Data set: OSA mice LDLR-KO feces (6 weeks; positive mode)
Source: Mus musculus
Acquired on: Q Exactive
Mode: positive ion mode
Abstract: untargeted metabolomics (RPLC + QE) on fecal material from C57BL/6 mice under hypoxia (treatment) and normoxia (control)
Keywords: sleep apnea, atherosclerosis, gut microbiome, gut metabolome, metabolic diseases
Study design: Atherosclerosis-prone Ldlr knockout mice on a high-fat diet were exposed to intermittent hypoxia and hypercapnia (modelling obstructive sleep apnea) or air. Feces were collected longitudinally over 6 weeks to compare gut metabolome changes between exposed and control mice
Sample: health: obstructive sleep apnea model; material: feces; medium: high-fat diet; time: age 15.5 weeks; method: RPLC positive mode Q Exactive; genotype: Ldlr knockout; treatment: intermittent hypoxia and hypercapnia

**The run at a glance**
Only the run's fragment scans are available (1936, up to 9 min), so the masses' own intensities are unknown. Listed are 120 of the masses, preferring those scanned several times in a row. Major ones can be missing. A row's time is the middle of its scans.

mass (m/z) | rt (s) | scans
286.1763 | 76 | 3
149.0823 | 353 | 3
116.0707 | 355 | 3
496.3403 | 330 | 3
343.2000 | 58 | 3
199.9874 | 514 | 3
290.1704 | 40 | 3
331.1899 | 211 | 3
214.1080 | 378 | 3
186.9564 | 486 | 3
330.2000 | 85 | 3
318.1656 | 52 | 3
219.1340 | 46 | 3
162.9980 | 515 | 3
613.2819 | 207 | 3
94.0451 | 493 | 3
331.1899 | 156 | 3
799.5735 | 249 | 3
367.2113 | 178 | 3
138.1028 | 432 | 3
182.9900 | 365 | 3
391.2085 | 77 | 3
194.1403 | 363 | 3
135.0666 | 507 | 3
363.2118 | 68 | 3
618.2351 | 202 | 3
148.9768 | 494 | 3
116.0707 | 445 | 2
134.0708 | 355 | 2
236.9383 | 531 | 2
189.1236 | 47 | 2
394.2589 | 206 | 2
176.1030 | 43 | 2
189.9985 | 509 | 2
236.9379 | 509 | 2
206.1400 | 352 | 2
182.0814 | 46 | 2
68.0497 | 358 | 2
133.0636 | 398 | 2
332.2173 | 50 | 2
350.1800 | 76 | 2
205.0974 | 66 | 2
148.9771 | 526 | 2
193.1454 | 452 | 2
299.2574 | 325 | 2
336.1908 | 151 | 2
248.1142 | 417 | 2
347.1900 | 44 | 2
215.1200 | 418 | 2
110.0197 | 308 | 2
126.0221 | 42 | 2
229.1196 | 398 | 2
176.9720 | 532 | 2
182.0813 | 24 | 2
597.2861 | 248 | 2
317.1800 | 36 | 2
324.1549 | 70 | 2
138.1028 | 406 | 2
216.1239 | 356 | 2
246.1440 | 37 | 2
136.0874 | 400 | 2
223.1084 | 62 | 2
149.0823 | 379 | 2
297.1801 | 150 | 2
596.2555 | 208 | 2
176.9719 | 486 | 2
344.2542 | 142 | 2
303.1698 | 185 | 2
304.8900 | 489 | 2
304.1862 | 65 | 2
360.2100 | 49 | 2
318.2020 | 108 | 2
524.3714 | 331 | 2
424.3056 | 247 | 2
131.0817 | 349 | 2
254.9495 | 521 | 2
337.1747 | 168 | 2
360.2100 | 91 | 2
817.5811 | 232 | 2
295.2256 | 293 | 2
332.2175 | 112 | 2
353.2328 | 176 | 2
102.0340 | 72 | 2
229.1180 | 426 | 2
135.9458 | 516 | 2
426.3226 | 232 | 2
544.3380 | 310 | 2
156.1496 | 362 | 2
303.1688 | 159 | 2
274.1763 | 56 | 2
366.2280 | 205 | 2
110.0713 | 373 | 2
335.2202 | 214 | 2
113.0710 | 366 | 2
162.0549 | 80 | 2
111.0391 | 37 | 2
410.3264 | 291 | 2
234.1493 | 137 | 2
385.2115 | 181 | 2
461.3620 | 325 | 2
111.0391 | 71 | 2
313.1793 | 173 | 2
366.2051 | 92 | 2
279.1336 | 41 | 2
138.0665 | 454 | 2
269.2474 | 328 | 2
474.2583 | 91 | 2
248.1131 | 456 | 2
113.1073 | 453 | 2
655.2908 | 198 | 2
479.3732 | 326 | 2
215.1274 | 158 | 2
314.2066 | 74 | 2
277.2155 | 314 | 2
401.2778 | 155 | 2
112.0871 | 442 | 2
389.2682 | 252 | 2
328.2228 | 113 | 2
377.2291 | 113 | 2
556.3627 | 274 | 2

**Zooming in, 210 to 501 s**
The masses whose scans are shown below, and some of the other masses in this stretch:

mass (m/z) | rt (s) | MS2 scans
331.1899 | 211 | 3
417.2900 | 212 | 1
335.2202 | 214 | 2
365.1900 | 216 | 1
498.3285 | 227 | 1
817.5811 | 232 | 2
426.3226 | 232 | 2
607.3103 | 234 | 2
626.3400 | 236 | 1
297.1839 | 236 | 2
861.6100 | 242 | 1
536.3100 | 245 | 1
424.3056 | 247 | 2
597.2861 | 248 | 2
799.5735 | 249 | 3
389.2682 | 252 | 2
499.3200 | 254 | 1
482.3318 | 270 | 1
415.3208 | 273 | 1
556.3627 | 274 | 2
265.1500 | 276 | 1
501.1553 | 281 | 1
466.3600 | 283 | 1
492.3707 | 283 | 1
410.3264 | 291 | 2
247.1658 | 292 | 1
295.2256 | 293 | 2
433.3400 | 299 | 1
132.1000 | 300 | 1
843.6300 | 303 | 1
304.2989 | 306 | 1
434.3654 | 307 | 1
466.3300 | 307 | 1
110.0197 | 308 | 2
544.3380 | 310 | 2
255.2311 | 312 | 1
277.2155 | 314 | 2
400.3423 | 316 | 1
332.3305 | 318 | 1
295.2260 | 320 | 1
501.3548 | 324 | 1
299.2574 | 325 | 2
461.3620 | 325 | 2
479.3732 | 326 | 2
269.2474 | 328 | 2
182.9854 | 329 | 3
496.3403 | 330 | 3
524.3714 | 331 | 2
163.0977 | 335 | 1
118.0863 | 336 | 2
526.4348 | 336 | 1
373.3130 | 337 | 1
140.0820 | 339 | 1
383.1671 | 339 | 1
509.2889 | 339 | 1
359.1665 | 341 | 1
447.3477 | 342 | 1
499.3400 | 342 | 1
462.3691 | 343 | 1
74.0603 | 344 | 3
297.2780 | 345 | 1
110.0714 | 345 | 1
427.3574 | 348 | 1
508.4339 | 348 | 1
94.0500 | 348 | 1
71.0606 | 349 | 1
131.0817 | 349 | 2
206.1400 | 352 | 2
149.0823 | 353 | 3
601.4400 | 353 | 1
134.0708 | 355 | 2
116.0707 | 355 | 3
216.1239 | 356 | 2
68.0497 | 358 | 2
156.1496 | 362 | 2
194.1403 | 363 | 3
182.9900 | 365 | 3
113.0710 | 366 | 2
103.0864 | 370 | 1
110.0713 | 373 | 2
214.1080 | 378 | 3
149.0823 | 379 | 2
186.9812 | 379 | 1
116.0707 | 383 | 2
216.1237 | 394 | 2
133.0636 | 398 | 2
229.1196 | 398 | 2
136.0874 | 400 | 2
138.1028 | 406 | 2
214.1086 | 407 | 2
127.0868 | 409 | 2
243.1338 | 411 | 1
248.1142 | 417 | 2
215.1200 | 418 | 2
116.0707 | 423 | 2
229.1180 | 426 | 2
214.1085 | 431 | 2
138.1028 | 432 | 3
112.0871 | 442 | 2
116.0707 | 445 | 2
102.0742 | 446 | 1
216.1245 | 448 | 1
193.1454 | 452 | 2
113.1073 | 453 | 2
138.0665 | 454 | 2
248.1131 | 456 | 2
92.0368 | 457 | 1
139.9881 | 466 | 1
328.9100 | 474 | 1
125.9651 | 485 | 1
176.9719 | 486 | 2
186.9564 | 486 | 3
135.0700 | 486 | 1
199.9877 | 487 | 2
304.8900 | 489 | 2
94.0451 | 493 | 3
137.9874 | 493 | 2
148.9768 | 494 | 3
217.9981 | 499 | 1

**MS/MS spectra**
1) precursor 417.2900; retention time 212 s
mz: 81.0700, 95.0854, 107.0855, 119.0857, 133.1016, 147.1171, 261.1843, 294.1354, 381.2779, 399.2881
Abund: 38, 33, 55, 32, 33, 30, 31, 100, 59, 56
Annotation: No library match. No formula scored well. Fragments with one fitting formula: 147.1171 C11H15+, 133.1016 C10H13+, 119.0857 C9H11+, 107.0855 C8H11+, 95.0854 C7H11+, 81.0700 C6H9+.

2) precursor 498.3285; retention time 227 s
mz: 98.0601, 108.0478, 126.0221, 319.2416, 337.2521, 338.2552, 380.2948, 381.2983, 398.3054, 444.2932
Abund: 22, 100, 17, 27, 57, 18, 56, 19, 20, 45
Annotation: Likely CC(CCC(=O)NCCS(C)=O)C1CCC2C3C(O)CC4CC(O)CCC4(C)C3CC(O)C12C (C27H47NO5S, [M+H]+). Confidence 0.72. Class: Steroids and steroid derivatives.
Candidates for C27H47NO5S [M+H]+, with the chance of each: CC(CCC(=O)NCCS(C)=O)C1CCC2C3C(O)CC4CC(O)CCC4(C)C3CC(O)C12C, p=0.72 | other, p=0.28
Peak assignments: m/z 98.0601 C5H8NO+ | m/z 108.0478 C3H10NOS+ | m/z 126.0221 C2H8NO3S+ | m/z 319.2416 C24H31+ | m/z 337.2521 C24H33O+ | m/z 380.2948 C26H38NO+ | m/z 398.3054 C26H40NO2+ | m/z 444.2932 C27H42NO2S+ (3 H2O lost)

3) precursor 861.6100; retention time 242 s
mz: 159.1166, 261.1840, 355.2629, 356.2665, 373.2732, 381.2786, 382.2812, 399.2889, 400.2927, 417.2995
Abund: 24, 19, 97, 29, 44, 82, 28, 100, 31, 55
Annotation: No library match. No formula scored well. Fragments with one fitting formula: 159.1166 C12H15+.

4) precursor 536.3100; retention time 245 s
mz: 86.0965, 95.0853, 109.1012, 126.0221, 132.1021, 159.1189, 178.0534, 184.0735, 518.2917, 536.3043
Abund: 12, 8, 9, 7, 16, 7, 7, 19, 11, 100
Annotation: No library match. No formula scored well. Fragments with one fitting formula: 109.1012 C8H13+, 95.0853 C7H11+, 86.0965 C5H12N+.

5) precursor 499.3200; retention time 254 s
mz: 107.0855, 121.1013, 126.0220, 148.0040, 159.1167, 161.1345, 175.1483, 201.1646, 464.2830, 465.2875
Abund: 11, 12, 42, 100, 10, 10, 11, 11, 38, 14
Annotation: C26H47N2O5S+; most likely C26H43NO5S as [M+NH4]+. No structure assigned. Confidence 0.73. Class: Steroids and steroid derivatives.
Peak assignments: m/z 107.0855 C8H11+ | m/z 121.1013 C9H13+ | m/z 126.0220 C2H8NO3S+ | m/z 159.1167 C12H15+ | m/z 175.1483 C13H19+ | m/z 201.1646 C15H21+ | m/z 464.2830 C26H42NO4S+ (H2O + NH3 lost)

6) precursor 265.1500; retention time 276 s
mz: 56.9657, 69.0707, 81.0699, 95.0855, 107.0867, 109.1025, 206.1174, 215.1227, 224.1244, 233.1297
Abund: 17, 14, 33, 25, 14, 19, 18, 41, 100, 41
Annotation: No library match. No formula scored well.

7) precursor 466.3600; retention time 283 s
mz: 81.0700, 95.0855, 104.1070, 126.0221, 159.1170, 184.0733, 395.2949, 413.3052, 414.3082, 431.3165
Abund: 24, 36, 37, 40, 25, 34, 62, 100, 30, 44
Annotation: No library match. No formula scored well. Fragments with one fitting formula: 159.1170 C12H15+, 104.1070 C5H14NO+, 95.0855 C7H11+, 81.0700 C6H9+.

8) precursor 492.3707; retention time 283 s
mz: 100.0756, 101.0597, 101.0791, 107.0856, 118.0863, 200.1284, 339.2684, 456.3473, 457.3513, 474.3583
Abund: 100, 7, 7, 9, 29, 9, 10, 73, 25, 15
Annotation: Likely Val-DCA, CC(C)C(NC(=O)CCC(C)C1CCC2C3CCC4CC(O)CCC4(C)C3CC(O)C12C)C(=O)O or a close isomer (C29H49NO5, [M+H]+). Confidence 0.72. Class: Steroids and steroid derivatives.
Peak assignments: m/z 100.0756 C5H10NO+ | m/z 101.0597 C5H9O2+ | m/z 107.0856 C8H11+ | m/z 118.0863 C5H12NO2+ | m/z 200.1284 C10H18NO3+ | m/z 456.3473 C29H46NO3+ (2 H2O lost) | m/z 474.3583 C29H48NO4+ (H2O lost)

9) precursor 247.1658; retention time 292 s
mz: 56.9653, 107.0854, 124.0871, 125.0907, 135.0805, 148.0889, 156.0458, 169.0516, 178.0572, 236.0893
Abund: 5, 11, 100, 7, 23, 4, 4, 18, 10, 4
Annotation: Tentative composition C12H19N6+. The call may need more than this one scan. Confidence 0.51.
Peak assignments: m/z 107.0854 C8H11+ (C4H8N6 lost) | m/z 124.0871 C6H10N3+ (C6H9N3 lost)

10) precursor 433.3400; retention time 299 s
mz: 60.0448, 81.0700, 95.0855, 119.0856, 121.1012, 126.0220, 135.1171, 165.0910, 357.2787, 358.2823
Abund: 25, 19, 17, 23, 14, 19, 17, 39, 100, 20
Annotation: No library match. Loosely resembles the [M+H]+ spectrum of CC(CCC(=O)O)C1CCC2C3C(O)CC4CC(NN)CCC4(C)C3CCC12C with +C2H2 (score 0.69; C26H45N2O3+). Ranked ion formulas (unconfirmed): C26H45N2O3+ 0.13. Fragments with one fitting formula: 135.1171 C10H15+, 121.1012 C9H13+, 119.0856 C9H11+, 95.0855 C7H11+, 81.0700 C6H9+, 60.0448 C2H6NO+.

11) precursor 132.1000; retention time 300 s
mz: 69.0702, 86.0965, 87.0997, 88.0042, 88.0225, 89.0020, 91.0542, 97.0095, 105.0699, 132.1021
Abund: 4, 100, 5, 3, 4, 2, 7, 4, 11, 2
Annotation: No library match. No formula scored well. Fragments with one fitting formula: 86.0965 C5H12N+.

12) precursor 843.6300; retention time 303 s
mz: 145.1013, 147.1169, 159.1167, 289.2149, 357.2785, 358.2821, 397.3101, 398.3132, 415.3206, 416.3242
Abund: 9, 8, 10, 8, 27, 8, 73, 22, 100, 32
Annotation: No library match. No formula scored well. Fragments with one fitting formula: 159.1167 C12H15+, 147.1169 C11H15+, 145.1013 C11H13+.

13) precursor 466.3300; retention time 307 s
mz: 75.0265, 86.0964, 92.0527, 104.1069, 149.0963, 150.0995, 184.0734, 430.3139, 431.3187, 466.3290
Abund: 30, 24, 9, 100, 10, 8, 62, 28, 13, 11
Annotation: Probably LPC O-15:1, C23H48NO6P, as [M+H]+. This scan alone may not settle the call. Confidence 0.89.
Peak assignments: m/z 86.0964 C5H12N+ | m/z 104.1069 C5H14NO+ | m/z 149.0963 C10H13O+ | m/z 184.0734 C5H15NO4P+ | m/z 466.3290 precursor

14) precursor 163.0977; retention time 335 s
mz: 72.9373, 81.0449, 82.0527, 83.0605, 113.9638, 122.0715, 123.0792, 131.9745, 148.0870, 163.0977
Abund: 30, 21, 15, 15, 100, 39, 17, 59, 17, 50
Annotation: Tentative composition C8H11N4+. Much of the strong signal is not assigned to this ion.

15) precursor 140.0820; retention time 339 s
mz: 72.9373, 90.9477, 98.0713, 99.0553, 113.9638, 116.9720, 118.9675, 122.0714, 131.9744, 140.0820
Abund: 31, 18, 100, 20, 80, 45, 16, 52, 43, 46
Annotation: C6H10N3O+; most likely C6H9N3O as [M+H]+. No structure assigned.

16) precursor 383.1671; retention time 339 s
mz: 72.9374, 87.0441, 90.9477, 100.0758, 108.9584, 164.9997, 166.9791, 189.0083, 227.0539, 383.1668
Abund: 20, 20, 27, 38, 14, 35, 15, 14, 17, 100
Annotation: Probably not a sample metabolite as such: iron adduct ion, FeC14H35N2O4S+. Confidence 0.77.

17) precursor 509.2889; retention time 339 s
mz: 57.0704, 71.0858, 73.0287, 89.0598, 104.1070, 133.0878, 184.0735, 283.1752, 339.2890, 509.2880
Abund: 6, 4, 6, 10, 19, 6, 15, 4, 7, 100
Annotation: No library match. No formula scored well. Fragments with one fitting formula: 104.1070 C5H14NO+, 89.0598 C4H9O2+, 73.0287 C3H5O2+, 71.0858 C5H11+, 57.0704 C4H9+.

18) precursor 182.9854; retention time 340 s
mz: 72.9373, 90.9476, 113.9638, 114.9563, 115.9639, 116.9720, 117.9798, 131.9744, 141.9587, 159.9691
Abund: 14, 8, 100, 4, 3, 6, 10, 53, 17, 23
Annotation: Likely inorganic or metal-containing ion. Confidence 0.80.

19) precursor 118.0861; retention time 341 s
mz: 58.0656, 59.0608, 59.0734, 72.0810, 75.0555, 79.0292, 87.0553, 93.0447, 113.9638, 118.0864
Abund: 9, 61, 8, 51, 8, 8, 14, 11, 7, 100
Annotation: Ion formula C5H12NO2+; adduct and structure open.

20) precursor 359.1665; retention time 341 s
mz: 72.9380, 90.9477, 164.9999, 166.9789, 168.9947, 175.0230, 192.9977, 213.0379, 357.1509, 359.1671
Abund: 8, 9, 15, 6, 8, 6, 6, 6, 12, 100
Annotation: Probably not a sample metabolite as such: iron adduct ion, FeC17H34NOCl+. Confidence 0.81.

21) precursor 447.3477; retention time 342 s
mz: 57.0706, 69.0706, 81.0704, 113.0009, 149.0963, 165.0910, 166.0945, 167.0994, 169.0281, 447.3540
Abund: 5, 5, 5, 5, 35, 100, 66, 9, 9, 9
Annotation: Tentative composition C28H47O4+. Confidence 0.57.
Candidates for C28H46O4 [M+H]+, with the chance of each: Cc1c(C)c2c(c(C)c1OCCCC(=O)O)CCC(C)(CCCC(C)CCCC(C)C)O2, p=0.07 | CCC(Oc1c(C)c(C)c2c(c1C)CCC(C)(CCCC(C)CCCC(C)C)O2)C(=O)O, p=0.04 | Cc1c(C)c2c(c(C)c1O)CCC(C)(CCC(C)CCCC(C)CCCC(C)C(=O)O)O2 (in silico), p=0.03 | other, p=0.86
Peak assignments: m/z 57.0706 C4H9+ | m/z 69.0706 C5H9+ | m/z 81.0704 C6H9+ | m/z 149.0963 C10H13O+ | m/z 165.0910 C10H13O2+

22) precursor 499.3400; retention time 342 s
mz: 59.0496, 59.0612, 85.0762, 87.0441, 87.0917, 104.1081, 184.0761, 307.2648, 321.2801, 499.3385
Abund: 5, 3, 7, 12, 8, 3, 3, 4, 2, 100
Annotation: Ion formula C29H48NaO5+; adduct and structure open. Another ion of the same compound would help confirm this.

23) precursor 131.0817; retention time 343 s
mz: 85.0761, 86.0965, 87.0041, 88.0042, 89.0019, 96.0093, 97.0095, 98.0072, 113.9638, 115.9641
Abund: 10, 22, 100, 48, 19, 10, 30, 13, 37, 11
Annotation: Tentative composition C5H11N2O2+. Another ion of the same compound would help confirm this. Much of the strong signal is not assigned to this ion.

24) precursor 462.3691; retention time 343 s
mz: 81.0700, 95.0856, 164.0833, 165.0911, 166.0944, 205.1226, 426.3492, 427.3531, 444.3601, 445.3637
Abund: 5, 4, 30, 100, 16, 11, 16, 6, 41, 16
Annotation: C29H49O4+; most likely C29H48O4 as [M+H]+. No structure assigned. What was isolated is the M+1 isotope of that ion. Confidence 0.72.

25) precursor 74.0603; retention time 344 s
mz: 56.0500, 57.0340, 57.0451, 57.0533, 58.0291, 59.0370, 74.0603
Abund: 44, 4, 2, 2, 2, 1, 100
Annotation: C3H8NO+; most likely C3H7NO as [M+H]+. No structure assigned. Confidence 0.96.
Candidates for C3H7NO [M+H]+, with the chance of each: Aminoacetone, CC(=O)CN, p=0.42 | Acetone oxime, CC(C)=NO, p=0.06 | N-Methylacetamide, CNC(C)=O, p=0.03 | 3-Aminopropanal, NCCC=O, p=0.03 | other, p=0.46
Peak assignments: m/z 56.0500 C3H6N+ (H2O lost) | m/z 57.0340 C3H5O+ (NH3 lost) | m/z 58.0291 C2H4NO+ (CH4 lost) | m/z 74.0603 precursor

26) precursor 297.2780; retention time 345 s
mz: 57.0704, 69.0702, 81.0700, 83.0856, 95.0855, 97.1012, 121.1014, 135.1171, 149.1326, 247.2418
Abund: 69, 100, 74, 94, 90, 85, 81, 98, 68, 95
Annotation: Tentatively the lipid FA 18:1 methyl ester (C19H36O2, [M+H]+). Confidence 0.65.
Peak assignments: m/z 57.0704 C4H9+ | m/z 69.0702 C5H9+ | m/z 81.0700 C6H9+ | m/z 83.0856 C6H11+ | m/z 95.0855 C7H11+ | m/z 97.1012 C7H13+ | m/z 121.1014 C9H13+ | m/z 135.1171 C10H15+ | m/z 149.1326 C11H17+ | m/z 247.2418 C18H31+

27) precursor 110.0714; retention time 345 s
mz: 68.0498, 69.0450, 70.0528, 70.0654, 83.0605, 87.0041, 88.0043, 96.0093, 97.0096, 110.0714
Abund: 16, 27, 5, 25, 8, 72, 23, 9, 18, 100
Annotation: Ion formula C5H8N3+; adduct and structure open. This scan alone may not settle the call.

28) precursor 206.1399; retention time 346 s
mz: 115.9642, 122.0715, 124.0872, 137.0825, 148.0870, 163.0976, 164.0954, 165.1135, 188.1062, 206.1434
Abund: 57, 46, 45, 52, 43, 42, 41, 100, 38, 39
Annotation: Tentative composition C10H16N5+. Confidence 0.68.
Peak assignments: m/z 122.0715 C6H8N3+ (C4H8N2 lost) | m/z 124.0872 C6H10N3+ (C4H6N2 lost) | m/z 137.0825 C6H9N4+ (C4H7N lost) | m/z 148.0870 C8H10N3+ (C2H6N2 lost) | m/z 163.0976 C8H11N4+ (C2H5N lost) | m/z 165.1135 C8H13N4+ (C2H3N lost) | m/z 188.1062 C10H12N4+•

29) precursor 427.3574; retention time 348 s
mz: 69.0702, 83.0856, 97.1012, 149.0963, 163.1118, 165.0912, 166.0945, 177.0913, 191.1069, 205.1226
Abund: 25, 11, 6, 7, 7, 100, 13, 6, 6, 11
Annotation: C29H47O2+; most likely C29H46O2 as [M+H]+. No structure assigned. Confidence 0.84. Class: Prenol lipids.
Candidates for C29H46O2 [M+H]+, with the chance of each: CC(C)=CCCC(C)=CCCC(C)CCCC1(C)CCc2c(C)c(O)c(C)c(C)c2O1, p=0.49 | other, p=0.51
Peak assignments: m/z 69.0702 C5H9+ | m/z 83.0856 C6H11+ | m/z 97.1012 C7H13+ | m/z 149.0963 C10H13O+ | m/z 163.1118 C11H15O+ | m/z 165.0912 C10H13O2+ | m/z 177.0913 C11H13O2+ | m/z 191.1069 C12H15O2+ | m/z 205.1226 C13H17O2+

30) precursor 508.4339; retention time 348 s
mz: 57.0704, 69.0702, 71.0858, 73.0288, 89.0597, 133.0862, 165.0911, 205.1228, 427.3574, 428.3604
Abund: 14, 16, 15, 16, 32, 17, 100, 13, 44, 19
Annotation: C31H58NO4+; most likely C31H54O4 as [M+NH4]+. No structure assigned. Confidence 0.77.
Peak assignments: m/z 57.0704 C4H9+ | m/z 69.0702 C5H9+ | m/z 71.0858 C5H11+ | m/z 73.0288 C3H5O2+ | m/z 165.0911 C10H13O2+ | m/z 205.1228 C13H17O2+ | m/z 427.3574 C29H47O2+

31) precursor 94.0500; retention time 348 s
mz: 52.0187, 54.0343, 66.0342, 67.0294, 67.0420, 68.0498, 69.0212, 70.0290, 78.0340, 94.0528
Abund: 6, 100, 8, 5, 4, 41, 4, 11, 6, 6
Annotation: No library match. No formula scored well.

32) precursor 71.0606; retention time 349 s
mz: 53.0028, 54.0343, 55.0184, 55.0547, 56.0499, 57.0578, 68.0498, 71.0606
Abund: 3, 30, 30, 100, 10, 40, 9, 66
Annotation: C3H7N2+; most likely C3H6N2 as [M+H]+. No structure assigned.

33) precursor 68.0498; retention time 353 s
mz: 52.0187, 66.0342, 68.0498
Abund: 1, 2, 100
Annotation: C4H6N+; most likely C4H5N as [M+H]+. No structure assigned.

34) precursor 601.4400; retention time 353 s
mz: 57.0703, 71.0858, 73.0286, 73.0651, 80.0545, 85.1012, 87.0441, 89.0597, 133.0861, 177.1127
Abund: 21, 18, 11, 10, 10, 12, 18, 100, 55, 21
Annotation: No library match. No formula scored well. Fragments with one fitting formula: 89.0597 C4H9O2+, 87.0441 C4H7O2+, 85.1012 C6H13+, 73.0651 C4H9O+, 73.0286 C3H5O2+, 71.0858 C5H11+, 57.0703 C4H9+.

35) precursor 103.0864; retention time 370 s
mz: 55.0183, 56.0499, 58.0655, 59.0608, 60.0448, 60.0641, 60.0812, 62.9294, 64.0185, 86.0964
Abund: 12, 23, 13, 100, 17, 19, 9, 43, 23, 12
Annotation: C4H11N2O+; most likely C4H10N2O as [M+H]+. No structure assigned. Confidence 0.82.
Peak assignments: m/z 55.0183 C3H3O+ | m/z 56.0499 C3H6N+ (CH5NO lost) | m/z 58.0655 C3H8N+ (CH3NO lost) | m/z 59.0608 C2H7N2+ (C2H4O lost) | m/z 60.0448 C2H6NO+ (C2H5N lost) | m/z 60.0812 C3H10N+ (HNCO lost)

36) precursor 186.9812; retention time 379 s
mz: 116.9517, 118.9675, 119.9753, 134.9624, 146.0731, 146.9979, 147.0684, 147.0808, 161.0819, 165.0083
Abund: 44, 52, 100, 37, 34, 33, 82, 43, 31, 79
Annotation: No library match. No formula scored well.

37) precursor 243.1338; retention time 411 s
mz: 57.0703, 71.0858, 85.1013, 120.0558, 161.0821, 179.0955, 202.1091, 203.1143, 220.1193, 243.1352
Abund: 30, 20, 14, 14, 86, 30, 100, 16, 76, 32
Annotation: Tentative composition C12H15N6+. Another ion of the same compound would help confirm this. Confidence 0.80.
Peak assignments: m/z 57.0703 C4H9+ (C8H6N6 lost) | m/z 71.0858 C5H11+ (C7H4N6 lost) | m/z 120.0558 C6H6N3+ (C6H9N3 lost) | m/z 161.0821 C8H9N4+ (C4H6N2 lost) | m/z 202.1091 C10H12N5+ (C2H3N lost) | m/z 243.1352 precursor

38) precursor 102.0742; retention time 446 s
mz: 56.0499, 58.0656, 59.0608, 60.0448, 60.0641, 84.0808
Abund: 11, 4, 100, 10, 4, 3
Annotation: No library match. No formula scored well.

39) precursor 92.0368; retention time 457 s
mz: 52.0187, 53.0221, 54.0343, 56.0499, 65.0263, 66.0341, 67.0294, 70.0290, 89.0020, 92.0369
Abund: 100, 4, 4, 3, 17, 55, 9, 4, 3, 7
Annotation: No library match. No formula scored well. Mass differences fit HCN to 65.0263. Fragments with one fitting formula: 52.0187 C3H2N+.

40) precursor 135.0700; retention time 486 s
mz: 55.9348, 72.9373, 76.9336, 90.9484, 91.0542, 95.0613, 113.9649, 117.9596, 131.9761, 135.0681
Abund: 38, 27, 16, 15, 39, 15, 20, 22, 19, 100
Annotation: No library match. No formula scored well.

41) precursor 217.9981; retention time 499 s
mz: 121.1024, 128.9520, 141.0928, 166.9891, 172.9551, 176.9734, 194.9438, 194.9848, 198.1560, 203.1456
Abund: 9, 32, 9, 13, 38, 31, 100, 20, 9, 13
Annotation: Likely inorganic or metal-containing ion. This scan alone may not settle the call. Confidence 0.74.

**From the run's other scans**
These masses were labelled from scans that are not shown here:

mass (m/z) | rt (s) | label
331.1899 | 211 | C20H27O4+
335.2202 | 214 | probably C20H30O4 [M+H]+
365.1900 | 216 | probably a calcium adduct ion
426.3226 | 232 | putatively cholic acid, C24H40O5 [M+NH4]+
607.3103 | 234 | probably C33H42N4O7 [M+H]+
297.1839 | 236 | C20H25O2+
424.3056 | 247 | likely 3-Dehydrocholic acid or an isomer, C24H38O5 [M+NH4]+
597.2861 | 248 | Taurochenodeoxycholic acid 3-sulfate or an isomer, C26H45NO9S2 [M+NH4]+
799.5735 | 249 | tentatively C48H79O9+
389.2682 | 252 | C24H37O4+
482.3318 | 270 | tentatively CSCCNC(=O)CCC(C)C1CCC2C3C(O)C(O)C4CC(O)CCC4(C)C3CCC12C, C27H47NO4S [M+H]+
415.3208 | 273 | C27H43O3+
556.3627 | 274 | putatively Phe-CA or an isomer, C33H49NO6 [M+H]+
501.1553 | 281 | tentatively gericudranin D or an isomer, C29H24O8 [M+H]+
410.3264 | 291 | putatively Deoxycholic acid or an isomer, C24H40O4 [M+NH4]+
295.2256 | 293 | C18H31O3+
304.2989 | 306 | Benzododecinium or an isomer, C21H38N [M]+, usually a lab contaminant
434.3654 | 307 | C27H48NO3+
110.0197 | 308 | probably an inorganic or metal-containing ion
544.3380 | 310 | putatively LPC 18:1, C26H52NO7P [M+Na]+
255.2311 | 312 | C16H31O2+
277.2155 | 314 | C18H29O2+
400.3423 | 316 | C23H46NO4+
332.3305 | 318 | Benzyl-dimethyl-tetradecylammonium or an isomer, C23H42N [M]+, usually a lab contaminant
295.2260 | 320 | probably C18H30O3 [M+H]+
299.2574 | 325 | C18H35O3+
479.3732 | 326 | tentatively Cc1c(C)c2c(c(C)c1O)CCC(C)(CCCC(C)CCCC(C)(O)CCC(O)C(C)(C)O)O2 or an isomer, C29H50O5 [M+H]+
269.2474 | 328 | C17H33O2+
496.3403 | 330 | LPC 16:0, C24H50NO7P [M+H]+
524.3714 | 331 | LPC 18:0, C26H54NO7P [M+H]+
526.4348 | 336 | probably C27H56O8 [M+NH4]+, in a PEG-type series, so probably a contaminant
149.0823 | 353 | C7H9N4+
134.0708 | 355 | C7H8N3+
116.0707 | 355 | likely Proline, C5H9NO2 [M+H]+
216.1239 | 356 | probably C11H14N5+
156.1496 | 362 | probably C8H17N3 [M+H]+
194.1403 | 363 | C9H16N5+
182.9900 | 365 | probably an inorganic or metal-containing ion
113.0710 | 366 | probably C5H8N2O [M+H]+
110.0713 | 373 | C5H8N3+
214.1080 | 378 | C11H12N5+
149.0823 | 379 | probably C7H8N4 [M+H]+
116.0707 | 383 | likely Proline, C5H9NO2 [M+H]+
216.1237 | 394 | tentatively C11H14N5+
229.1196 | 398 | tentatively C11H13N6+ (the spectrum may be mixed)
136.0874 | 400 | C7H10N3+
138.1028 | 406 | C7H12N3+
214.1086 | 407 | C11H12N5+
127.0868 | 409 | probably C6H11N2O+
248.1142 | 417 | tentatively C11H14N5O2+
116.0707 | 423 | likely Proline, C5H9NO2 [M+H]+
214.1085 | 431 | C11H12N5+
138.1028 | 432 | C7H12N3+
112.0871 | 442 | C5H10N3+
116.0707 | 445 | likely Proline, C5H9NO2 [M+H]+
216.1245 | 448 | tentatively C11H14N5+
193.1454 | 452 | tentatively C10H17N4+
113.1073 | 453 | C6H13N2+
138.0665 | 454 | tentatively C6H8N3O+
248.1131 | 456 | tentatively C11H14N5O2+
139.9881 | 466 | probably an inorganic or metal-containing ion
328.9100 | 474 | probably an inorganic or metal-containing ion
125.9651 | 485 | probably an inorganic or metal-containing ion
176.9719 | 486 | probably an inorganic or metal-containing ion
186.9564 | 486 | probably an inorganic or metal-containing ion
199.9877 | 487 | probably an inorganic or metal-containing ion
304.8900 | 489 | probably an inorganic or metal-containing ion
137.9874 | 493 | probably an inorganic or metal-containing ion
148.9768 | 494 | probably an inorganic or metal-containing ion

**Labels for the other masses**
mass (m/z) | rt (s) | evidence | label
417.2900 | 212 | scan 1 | unknown
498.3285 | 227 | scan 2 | likely CC(CCC(=O)NCCS(C)=O)C1CCC2C3C(O)CC4CC(O)CCC4(C)C3CC(O)C12C, C27H47NO5S [M+H]+
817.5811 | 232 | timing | probably [2M+H]+ of the molecule that gives 426.3226 (putatively cholic acid)
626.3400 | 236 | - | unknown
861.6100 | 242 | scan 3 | unknown
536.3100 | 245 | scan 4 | unknown
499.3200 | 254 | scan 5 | probably C26H43NO5S [M+NH4]+
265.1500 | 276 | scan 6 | unknown
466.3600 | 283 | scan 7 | unknown
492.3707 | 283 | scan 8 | likely Val-DCA or an isomer, C29H49NO5 [M+H]+
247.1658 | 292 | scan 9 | tentatively C12H19N6+
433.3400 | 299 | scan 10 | unknown
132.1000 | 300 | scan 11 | unknown
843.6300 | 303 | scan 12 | unknown
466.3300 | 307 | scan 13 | likely LPC O-15:1, C23H48NO6P [M+H]+
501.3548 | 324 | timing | probably [M+Na]+ of the molecule that gives 479.3732 (C29H50O5)
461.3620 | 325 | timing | probably [M+H-H2O]+ of the molecule that gives 479.3732 (C29H50O5)
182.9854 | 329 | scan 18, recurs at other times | probably an inorganic or metal-containing ion (perhaps background, or a peak's tail)
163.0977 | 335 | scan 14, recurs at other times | tentatively C8H11N4+ (the spectrum may be mixed) (perhaps background, or a peak's tail)
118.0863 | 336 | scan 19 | probably C5H12NO2+
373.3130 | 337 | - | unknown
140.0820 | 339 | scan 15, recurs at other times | probably C6H9N3O [M+H]+ (perhaps background, or a peak's tail)
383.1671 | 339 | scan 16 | probably an iron adduct ion
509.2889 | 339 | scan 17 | unknown
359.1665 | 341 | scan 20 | probably an iron adduct ion
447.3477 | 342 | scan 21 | tentatively C28H47O4+
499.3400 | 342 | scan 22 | probably C29H48NaO5+
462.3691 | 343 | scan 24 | perhaps an isotope peak of C29H49O4+
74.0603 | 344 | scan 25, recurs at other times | probably C3H7NO [M+H]+ (perhaps background, or a peak's tail)
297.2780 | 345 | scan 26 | tentatively FA 18:1 methyl ester, C19H36O2 [M+H]+
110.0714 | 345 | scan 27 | probably C5H8N3+
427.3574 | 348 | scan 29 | probably C29H46O2 [M+H]+
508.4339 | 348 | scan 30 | probably C31H54O4 [M+NH4]+
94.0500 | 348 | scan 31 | unknown
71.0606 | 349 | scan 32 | probably C3H6N2 [M+H]+
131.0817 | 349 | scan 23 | tentatively C5H11N2O2+ (the spectrum may be mixed)
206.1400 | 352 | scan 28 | tentatively C10H16N5+
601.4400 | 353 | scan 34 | unknown
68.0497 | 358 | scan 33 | probably C4H5N [M+H]+
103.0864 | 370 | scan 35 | probably C4H10N2O [M+H]+
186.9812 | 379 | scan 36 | unknown
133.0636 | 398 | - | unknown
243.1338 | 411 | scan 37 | tentatively C12H15N6+
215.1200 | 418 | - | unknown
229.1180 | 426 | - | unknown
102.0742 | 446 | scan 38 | unknown
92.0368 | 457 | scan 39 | unknown
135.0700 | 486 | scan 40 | unknown
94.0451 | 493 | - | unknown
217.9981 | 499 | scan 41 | probably an inorganic or metal-containing ion

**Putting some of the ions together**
- At 232 s, 2 masses probably come from one molecule, putatively cholic acid (C24H40O5): 426.3226 [M+NH4]+ and 817.5811 [2M+H]+.
- At 326 s, 3 masses probably come from one molecule, tentatively Cc1c(C)c2c(c(C)c1O)CCC(C)(CCCC(C)CCCC(C)(O)CCC(O)C(C)(C)O)O2 or an isomer (C29H50O5): 479.3732 [M+H]+, 501.3548 [M+Na]+ and 461.3620 [M+H-H2O]+.